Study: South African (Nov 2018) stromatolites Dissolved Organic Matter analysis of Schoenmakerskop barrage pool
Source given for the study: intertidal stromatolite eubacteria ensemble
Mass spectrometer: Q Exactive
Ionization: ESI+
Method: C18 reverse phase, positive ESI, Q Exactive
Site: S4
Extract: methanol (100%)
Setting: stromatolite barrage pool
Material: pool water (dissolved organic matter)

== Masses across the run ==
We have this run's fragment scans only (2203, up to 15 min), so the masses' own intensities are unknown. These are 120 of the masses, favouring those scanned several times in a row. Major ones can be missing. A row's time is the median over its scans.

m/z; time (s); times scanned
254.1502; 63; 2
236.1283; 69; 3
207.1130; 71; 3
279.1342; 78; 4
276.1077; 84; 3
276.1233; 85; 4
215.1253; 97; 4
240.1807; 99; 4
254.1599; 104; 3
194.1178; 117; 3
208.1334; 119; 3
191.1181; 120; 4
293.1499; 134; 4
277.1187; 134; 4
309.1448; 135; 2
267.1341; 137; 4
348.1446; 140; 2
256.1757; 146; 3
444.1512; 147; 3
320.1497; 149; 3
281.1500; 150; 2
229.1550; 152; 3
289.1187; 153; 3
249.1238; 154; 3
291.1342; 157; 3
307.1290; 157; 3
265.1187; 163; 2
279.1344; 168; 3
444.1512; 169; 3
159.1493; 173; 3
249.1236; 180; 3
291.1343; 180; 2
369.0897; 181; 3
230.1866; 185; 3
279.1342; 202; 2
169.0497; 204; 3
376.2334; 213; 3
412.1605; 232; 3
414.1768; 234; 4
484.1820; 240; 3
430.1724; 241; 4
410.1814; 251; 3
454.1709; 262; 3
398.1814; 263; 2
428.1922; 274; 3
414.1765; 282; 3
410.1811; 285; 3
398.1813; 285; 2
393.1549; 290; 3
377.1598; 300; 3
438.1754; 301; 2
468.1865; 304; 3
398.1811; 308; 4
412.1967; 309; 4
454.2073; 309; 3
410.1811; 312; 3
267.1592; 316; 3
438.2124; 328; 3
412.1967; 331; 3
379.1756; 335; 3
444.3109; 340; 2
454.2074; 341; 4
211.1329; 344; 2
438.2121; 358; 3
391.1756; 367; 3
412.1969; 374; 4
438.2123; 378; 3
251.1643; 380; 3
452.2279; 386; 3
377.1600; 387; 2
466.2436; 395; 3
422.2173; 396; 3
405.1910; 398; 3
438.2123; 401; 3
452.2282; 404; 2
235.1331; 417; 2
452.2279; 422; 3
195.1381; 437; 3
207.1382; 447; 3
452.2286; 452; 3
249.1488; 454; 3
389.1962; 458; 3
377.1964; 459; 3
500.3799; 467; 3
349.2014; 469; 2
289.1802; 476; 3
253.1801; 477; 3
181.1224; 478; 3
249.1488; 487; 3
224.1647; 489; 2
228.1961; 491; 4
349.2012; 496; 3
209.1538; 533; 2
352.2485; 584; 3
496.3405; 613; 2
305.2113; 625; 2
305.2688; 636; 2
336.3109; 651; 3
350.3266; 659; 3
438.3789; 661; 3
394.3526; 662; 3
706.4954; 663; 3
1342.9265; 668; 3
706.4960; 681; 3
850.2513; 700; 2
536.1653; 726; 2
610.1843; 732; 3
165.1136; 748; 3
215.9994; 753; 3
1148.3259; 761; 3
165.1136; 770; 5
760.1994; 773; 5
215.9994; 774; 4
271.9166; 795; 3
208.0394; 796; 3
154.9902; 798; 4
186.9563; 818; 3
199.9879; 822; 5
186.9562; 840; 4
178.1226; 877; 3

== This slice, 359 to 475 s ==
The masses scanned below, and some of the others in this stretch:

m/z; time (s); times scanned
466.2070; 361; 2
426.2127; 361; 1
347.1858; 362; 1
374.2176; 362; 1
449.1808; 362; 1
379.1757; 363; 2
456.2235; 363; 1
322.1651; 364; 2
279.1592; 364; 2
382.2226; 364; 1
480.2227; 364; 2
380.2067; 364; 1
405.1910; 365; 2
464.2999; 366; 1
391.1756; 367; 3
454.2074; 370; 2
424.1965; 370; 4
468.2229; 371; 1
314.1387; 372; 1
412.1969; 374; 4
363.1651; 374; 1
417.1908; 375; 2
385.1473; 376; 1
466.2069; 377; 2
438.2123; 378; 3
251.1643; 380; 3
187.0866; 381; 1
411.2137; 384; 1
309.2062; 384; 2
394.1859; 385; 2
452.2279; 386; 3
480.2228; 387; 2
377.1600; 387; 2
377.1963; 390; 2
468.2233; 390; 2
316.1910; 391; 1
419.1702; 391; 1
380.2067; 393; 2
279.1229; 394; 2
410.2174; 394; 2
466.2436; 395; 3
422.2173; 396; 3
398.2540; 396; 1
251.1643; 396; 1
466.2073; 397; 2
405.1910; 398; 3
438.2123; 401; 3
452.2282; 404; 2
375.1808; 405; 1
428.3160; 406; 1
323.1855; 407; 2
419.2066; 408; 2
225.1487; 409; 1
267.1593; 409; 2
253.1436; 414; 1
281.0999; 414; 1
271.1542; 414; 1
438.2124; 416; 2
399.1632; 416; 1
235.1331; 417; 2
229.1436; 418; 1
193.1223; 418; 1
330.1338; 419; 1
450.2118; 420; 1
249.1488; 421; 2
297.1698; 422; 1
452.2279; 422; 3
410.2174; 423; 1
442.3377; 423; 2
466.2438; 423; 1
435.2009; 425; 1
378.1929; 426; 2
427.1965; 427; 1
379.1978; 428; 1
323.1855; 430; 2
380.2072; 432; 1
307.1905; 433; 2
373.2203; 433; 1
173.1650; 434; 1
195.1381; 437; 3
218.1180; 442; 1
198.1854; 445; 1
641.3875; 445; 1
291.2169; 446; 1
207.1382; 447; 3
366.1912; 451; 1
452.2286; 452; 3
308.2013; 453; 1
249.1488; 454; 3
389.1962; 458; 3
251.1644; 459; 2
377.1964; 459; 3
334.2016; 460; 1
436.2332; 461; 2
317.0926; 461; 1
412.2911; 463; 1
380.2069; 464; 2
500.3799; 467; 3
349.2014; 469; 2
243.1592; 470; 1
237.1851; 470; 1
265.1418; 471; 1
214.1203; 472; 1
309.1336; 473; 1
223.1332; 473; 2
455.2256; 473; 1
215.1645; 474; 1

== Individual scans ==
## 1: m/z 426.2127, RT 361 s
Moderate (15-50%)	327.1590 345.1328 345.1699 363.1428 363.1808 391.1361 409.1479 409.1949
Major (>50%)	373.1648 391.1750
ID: The ion is C21H32NO8+. Confidence 1.00.

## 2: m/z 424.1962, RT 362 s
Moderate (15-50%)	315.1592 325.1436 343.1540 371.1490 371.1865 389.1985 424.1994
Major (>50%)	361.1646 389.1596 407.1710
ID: Likely formula C21H26O8 ([M+NH4]+, ion C21H30NO8+). Confidence 0.90.

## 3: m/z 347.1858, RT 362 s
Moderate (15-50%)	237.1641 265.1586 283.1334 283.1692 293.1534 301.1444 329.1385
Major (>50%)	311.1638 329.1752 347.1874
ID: The ion is C20H27O5+. Confidence 0.99.

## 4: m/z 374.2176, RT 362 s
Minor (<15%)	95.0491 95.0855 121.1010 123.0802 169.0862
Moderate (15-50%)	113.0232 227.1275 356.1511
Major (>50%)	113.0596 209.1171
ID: Tentative composition C18H32NO7+. Confidence 0.84.

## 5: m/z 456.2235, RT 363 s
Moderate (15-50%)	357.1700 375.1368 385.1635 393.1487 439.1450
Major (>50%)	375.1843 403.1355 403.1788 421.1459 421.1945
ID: The ion is C22H34NO9+. Confidence 0.97.

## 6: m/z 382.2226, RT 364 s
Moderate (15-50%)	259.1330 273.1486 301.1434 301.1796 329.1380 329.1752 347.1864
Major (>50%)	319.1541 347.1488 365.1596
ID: Neutral losses: H2O + NH3 to 347.1864. Likely formula C20H28O6 ([M+NH4]+, ion C20H32NO6+). Confidence 0.88.

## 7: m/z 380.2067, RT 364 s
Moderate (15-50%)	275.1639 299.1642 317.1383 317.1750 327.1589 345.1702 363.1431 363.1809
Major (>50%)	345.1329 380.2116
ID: Neutral losses: NH3 to 363.1809, H2O + NH3 to 345.1702. No formula scored well. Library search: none.

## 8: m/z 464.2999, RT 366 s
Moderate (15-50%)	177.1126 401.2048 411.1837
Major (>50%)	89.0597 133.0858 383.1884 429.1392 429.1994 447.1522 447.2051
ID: Low-mass fragments fit 133.0858 C6H13O3+, 89.0597 C4H9O2+. Commonly read as 133.0858 (polyethylene glycol unit), 89.0597 (polyethylene glycol unit), though other structures fit. No formula scored well. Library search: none.

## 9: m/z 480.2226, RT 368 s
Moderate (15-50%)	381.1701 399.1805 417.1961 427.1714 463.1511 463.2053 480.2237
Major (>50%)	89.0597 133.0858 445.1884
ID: Likely formula C24H30O9 ([M+NH4]+, ion C24H34NO9+). This scan alone may not settle the call. Confidence 0.75.

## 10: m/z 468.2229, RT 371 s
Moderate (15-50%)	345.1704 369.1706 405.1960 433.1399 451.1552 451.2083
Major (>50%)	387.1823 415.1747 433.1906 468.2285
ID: No formula scored well. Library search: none.

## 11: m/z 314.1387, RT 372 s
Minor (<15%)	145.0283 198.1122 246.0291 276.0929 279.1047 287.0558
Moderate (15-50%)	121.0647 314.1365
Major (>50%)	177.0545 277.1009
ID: The ion is C18H20NO4+.

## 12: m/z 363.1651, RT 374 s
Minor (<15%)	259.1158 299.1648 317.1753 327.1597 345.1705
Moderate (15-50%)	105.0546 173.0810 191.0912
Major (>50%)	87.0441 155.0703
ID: Likely formula C16H26O9 ([M+H]+, ion C16H27O9+). Confidence 0.97. Likely class: Carboxylic acids and derivatives.
Ranked candidates for C16H26O9 [M+H]+:
- CC(O)CC(=O)OC(C)CC(=O)OC(C)CC(=O)OC(C)CC(=O)O (0.50)
- other (0.50)

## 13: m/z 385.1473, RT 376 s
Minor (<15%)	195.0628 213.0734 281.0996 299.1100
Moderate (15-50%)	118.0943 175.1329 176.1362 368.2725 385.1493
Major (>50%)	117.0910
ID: Elutes with scan 12, and together they fit one molecule, C16H26O9, as [M+H]+ there and [M+Na]+ here. Tentatively CC(O)CC(=O)OC(C)CC(=O)OC(C)CC(=O)OC(C)CC(=O)O (C16H26O9, [M+Na]+). Confidence 0.56.
Ranked candidates for C16H26O9 [M+Na]+:
- CC(O)CC(=O)OC(C)CC(=O)OC(C)CC(=O)OC(C)CC(=O)O (0.56)
- CCC(O)C(=O)OC(CC)C(=O)OC(CC)C(=O)OC(CC)C(=O)O (0.04)
- other (0.40)

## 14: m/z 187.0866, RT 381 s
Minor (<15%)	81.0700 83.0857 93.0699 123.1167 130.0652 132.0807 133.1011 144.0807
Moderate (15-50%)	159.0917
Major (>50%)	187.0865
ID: Neutral losses: CO to 159.0917, HNCO to 144.0807. Likely formula C11H10N2O ([M+H]+, ion C11H11N2O+). Confidence 0.90. Likely class: Indoles and derivatives.

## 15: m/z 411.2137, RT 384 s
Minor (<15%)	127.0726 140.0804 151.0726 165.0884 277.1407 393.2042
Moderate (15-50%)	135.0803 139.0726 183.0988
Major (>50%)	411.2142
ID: Likely formula C21H26N6O3 ([M+H]+, ion C21H27N6O3+). Confidence 0.92.
Ranked candidates for C21H26N6O3 [M+H]+:
- CC(C)(c1ccc(O)cc1)c1ccc(OCC(O)CNc2nc(N)nc(N)n2)cc1 (in silico) (0.21)
- other (0.79)

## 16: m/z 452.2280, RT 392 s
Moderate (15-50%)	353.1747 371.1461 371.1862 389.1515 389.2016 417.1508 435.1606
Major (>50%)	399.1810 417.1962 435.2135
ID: Likely formula C23H30O8 ([M+NH4]+, ion C23H34NO8+). Confidence 0.97.

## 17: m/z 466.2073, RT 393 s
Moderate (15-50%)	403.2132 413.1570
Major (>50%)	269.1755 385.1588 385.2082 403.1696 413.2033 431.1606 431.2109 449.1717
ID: Tentative composition C23H32NO9+. Confidence 0.77.

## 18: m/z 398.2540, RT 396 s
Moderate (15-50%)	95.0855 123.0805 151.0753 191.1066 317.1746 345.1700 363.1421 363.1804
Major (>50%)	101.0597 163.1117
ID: Likely formula C21H32O6 ([M+NH4]+, ion C21H36NO6+). Confidence 0.88.

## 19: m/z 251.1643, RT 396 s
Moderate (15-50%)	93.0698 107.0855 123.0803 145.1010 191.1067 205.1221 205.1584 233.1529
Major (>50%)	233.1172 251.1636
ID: Neutral losses: H2O to 233.1529, CH2O2 to 205.1584, C2H6O to 205.1221. Likely formula C15H22O3 ([M+H]+, ion C15H23O3+). Confidence 0.81.

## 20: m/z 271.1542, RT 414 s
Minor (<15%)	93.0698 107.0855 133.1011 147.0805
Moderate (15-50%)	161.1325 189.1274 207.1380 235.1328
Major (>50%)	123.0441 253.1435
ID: The ion is C14H23O5+. Confidence 1.00.

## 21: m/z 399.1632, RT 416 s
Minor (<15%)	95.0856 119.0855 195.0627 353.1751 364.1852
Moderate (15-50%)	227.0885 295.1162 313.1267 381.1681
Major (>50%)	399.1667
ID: Low-mass fragments fit 119.0855 C9H11+, 95.0856 C7H11+. Candidate ion formulas, none certain: C17H28NaO9+ 0.24. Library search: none.

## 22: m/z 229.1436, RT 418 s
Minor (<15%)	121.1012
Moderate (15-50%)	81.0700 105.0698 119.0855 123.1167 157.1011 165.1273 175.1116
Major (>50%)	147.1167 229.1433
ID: C12H20O4, [M+H]+: FA 12:2;O2 or an isomer (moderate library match). (fatty acid)

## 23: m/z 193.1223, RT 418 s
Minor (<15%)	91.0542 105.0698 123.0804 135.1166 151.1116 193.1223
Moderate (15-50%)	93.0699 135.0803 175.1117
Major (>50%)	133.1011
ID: Appears at about the same time as scan 22, and the two masses fit one molecule, C12H20O4, as [M+H]+ there and [M+H-2H2O]+ here. That would make the ion C12H17O2+.

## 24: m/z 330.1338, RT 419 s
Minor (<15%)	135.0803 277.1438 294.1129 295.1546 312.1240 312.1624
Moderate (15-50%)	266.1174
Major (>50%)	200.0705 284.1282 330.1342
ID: The ion is C18H20NO5+. Confidence 0.99.

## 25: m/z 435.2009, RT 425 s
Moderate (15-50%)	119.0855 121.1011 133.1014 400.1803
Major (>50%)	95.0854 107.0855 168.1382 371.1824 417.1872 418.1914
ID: Low-mass fragments fit 168.1382 C10H18NO+, 133.1014 C10H13+, 119.0855 C9H11+, 107.0855 C8H11+, 95.0854 C7H11+. No formula scored well. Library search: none.

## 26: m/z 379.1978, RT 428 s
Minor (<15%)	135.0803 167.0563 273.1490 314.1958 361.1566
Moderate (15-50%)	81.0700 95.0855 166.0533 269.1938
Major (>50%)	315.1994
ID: Likely formula C17H31NO6S ([M+H]+, ion C17H32NO6S+). The selected precursor is its M+1 isotope peak. Confidence 0.82.

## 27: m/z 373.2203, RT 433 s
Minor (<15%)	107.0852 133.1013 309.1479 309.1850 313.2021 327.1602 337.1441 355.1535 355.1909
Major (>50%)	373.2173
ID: Low-mass fragments fit 133.1013 C10H13+, 107.0852 C8H11+. No formula scored well. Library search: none.

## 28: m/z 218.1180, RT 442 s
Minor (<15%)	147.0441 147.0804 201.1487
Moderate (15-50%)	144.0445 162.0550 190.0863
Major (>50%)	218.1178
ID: Neutral losses: C2H4 to 190.0863, C4H8 to 162.0550. Likely formula C13H15NO2 ([M+H]+, ion C13H16NO2+). Confidence 0.89.
Ranked candidates for C13H15NO2 [M+H]+:
- 2,4-diethoxyquinoline, CCOc1cc(OCC)c2ccccc2n1 (0.22)
- other (0.78)

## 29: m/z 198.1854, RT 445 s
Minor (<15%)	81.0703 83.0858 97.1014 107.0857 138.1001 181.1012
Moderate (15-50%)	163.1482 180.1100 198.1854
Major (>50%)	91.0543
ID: Neutral losses: H2O + NH3 to 163.1482. The ion is C12H24NO+. This scan alone may not settle the call. Confidence 0.95.

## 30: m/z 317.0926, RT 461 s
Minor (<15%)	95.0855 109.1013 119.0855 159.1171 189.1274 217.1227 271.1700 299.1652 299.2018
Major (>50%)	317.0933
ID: Low-mass fragments fit 159.1171 C12H15+, 119.0855 C9H11+, 109.1013 C8H13+, 95.0855 C7H11+. No formula scored well. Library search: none.

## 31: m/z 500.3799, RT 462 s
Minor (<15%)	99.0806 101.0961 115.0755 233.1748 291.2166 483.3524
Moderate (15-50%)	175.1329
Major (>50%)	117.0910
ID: Likely PPG (8), CC(O)COC(C)COC(C)COC(C)COC(C)COC(C)COC(C)COC(C)CO (C24H50O9, [M+NH4]+). Confidence 0.77. Likely class: Organooxygen compounds.
Ranked candidates for C24H50O9 [M+NH4]+:
- PPG (8), CC(O)COC(C)COC(C)COC(C)COC(C)COC(C)COC(C)COC(C)CO (0.77)
- OCCCOCCCOCCCOCCCOCCCOCCCOCCCOCCCO (0.05)
- CC(O)COC(C)COC(C)COC(C)COCC(C)OCC(C)OCC(C)OCC(C)O (0.04)
- other (0.14)

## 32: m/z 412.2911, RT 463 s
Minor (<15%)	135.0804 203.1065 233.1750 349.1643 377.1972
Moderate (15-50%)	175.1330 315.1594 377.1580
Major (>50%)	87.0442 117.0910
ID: Likely formula C19H38O8 ([M+NH4]+, ion C19H42NO8+). This scan alone may not settle the call. Confidence 0.87.
Ranked candidates for C19H38O8 [M+NH4]+:
- CC(O)COC(C)COC(C)COC(C)COC(C)COC(C)COC=O (in silico) (0.11)
- CC(COC(C)COC(C)COC(C)COC(C)COC(C)CO)OC=O (in silico) (0.05)
- other (0.84)

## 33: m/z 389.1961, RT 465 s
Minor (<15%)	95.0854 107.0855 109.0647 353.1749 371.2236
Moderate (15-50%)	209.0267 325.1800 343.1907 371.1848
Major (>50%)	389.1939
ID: Neutral losses: H2O to 371.1848, 2 H2O to 353.1749, CH2O2 to 343.1907, CH2O2 + H2O to 325.1800. Likely formula C22H28O6 ([M+H]+, ion C22H29O6+). Confidence 0.85.
Ranked candidates for C22H28O6 [M+H]+:
- Quassin, COC1=CC(C)C2CC3OC(=O)CC4C(C)=C(OC)C(=O)C(C2(C)C1=O)C34C (0.08)
- COC1=CC(C)C2CC3OC(=O)C=C4C(C)C5OCOC5C(C43C)C2(C)C1=O (0.06)
- CC12CCC(=O)C=C1CCC1C2C(=O)CC2(C)C1CCC21OC(=O)C(O)C1O (0.03)
- other (0.83)

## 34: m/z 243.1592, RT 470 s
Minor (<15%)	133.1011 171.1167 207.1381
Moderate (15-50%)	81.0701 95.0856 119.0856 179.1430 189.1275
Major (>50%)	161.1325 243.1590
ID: Neutral losses: 2 H2O to 207.1381, 3 H2O to 189.1275, CH2O2 + H2O to 179.1430. Tentatively the lipid FA 13:2;O2 (C13H22O4, [M+H]+). Confidence 0.51.

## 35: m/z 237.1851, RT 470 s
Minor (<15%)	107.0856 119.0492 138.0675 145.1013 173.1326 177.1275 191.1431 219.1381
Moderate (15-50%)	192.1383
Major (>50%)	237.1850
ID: Neutral losses: C2H6O to 191.1431. Likely formula C15H24O2 ([M+H]+, ion C15H25O2+).

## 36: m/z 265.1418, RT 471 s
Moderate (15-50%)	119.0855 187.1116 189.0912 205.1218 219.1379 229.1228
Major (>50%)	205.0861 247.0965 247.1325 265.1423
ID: Low-mass fragments fit 119.0855 C9H11+. No formula scored well. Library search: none.

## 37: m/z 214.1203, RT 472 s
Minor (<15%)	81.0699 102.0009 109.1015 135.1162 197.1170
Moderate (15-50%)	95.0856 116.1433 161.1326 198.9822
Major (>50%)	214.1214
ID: The ion is C12H17NNaO+. This ion alone may not settle the call. Confidence 0.96.

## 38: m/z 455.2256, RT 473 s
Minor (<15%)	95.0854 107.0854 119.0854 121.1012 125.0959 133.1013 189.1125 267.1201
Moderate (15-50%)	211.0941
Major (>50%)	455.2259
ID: Tentative composition C21H36NaO9+. Confidence 0.58.

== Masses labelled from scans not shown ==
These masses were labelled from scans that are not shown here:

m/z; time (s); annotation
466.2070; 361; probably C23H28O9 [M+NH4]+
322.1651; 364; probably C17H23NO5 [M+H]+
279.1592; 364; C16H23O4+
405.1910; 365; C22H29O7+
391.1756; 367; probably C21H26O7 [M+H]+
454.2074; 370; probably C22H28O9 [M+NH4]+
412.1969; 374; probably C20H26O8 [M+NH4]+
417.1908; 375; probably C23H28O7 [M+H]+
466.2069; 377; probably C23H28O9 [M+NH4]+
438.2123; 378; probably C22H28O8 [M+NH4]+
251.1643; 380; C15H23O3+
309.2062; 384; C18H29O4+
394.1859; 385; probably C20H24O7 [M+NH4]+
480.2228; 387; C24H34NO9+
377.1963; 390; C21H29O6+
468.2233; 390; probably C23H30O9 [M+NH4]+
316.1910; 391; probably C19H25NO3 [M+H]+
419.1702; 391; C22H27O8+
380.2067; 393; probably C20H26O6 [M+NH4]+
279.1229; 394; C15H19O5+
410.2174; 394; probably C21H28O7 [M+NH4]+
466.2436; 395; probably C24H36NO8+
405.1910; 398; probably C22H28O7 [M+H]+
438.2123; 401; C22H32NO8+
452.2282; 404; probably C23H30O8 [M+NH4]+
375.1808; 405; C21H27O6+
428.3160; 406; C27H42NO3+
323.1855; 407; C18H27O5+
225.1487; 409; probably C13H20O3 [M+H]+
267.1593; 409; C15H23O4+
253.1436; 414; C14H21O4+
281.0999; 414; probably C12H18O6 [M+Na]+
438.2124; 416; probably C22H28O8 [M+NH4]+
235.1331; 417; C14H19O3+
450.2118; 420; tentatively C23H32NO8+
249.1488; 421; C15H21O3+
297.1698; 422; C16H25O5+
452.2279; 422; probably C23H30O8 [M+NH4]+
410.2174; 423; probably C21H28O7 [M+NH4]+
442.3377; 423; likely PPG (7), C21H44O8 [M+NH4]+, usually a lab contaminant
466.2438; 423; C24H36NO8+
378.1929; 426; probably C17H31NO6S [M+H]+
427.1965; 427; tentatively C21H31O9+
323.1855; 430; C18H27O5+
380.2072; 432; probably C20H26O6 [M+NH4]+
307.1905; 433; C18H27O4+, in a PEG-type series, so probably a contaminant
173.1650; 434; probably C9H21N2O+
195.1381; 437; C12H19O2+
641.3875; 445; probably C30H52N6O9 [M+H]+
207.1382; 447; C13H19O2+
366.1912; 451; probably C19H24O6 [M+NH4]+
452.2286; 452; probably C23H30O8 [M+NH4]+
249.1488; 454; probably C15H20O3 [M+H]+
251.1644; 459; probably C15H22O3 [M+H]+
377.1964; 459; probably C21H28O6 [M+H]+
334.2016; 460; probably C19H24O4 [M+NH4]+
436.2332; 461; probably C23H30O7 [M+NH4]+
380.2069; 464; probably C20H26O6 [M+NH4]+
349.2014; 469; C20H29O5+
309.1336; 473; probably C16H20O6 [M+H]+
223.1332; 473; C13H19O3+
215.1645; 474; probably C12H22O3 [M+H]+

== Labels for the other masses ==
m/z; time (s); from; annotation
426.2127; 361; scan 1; C21H32NO8+
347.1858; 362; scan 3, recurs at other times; C20H27O5+ (perhaps background, or a peak's tail)
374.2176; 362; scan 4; tentatively C18H32NO7+
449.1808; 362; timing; probably [M+H]+ of the molecule that gives 466.2070 (C23H28O9)
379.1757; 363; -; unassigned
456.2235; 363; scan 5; C22H34NO9+
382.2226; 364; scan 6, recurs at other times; probably C20H28O6 [M+NH4]+ (perhaps background, or a peak's tail)
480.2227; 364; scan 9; probably C24H30O9 [M+NH4]+
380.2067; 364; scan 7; unassigned
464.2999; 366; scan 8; unassigned
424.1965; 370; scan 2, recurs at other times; probably C21H26O8 [M+NH4]+ (perhaps background, or a peak's tail)
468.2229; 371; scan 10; unassigned
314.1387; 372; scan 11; probably C18H20NO4+
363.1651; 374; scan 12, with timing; probably [M+H]+ of the molecule that gives 385.1473 (C16H26O9)
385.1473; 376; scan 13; tentatively CC(O)CC(=O)OC(C)CC(=O)OC(C)CC(=O)OC(C)CC(=O)O, C16H26O9 [M+Na]+
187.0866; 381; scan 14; probably C11H10N2O [M+H]+
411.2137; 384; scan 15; probably C21H26N6O3 [M+H]+
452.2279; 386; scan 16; probably C23H30O8 [M+NH4]+
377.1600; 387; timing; probably [M+H]+ of the molecule that gives 394.1859 (C20H24O7)
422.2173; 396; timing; probably [M+NH4]+ of the molecule that gives 405.1910 (C22H28O7)
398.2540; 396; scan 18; probably C21H32O6 [M+NH4]+
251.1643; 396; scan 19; probably C15H22O3 [M+H]+
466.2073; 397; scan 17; tentatively C23H32NO9+
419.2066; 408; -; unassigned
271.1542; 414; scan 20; C14H23O5+
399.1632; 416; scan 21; unassigned
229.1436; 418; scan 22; tentatively FA 12:2;O2 or an isomer, C12H20O4 [M+H]+
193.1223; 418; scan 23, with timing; probably [M+H-2H2O]+ of the molecule that gives 229.1436 (tentatively FA 12:2;O2 or an isomer)
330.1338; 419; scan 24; C18H20NO5+
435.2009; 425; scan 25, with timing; probably [M+H]+ of the molecule that gives 452.2279 (C23H30O8)
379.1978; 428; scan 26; perhaps an isotope peak of C17H32NO6S+
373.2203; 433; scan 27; unassigned
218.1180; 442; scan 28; probably C13H15NO2 [M+H]+
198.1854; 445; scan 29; probably C12H24NO+
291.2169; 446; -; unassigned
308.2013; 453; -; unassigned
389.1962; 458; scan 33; probably C22H28O6 [M+H]+
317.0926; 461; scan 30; unassigned
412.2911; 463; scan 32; probably C19H38O8 [M+NH4]+
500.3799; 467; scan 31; likely PPG (8), C24H50O9 [M+NH4]+, usually a lab contaminant
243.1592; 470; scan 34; tentatively FA 13:2;O2, C13H22O4 [M+H]+
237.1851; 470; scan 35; probably C15H24O2 [M+H]+
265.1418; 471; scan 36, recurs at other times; unassigned (perhaps background, or a peak's tail)
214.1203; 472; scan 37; probably C12H17NNaO+
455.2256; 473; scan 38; tentatively C21H36NaO9+

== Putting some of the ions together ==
- At 361 s, 2 masses probably come from one molecule, C23H28O9: 466.2070 [M+NH4]+ and 449.1808 [M+H]+.
- At 376 s, 2 masses probably come from one molecule, tentatively CC(O)CC(=O)OC(C)CC(=O)OC(C)CC(=O)OC(C)CC(=O)O (C16H26O9): 385.1473 [M+Na]+ and 363.1651 [M+H]+.
- At 385 s, 2 masses probably come from one molecule, C20H24O7: 394.1859 [M+NH4]+ and 377.1600 [M+H]+.
- At 398 s, 2 masses probably come from one molecule, C22H28O7: 405.1910 [M+H]+ and 422.2173 [M+NH4]+.
- At 418 s, 2 masses probably come from one molecule, tentatively FA 12:2;O2 or an isomer (C12H20O4): 229.1436 [M+H]+ and 193.1223 [M+H-2H2O]+.
- At 422 s, 2 masses probably come from one molecule, C23H30O8: 452.2279 [M+NH4]+ and 435.2009 [M+H]+.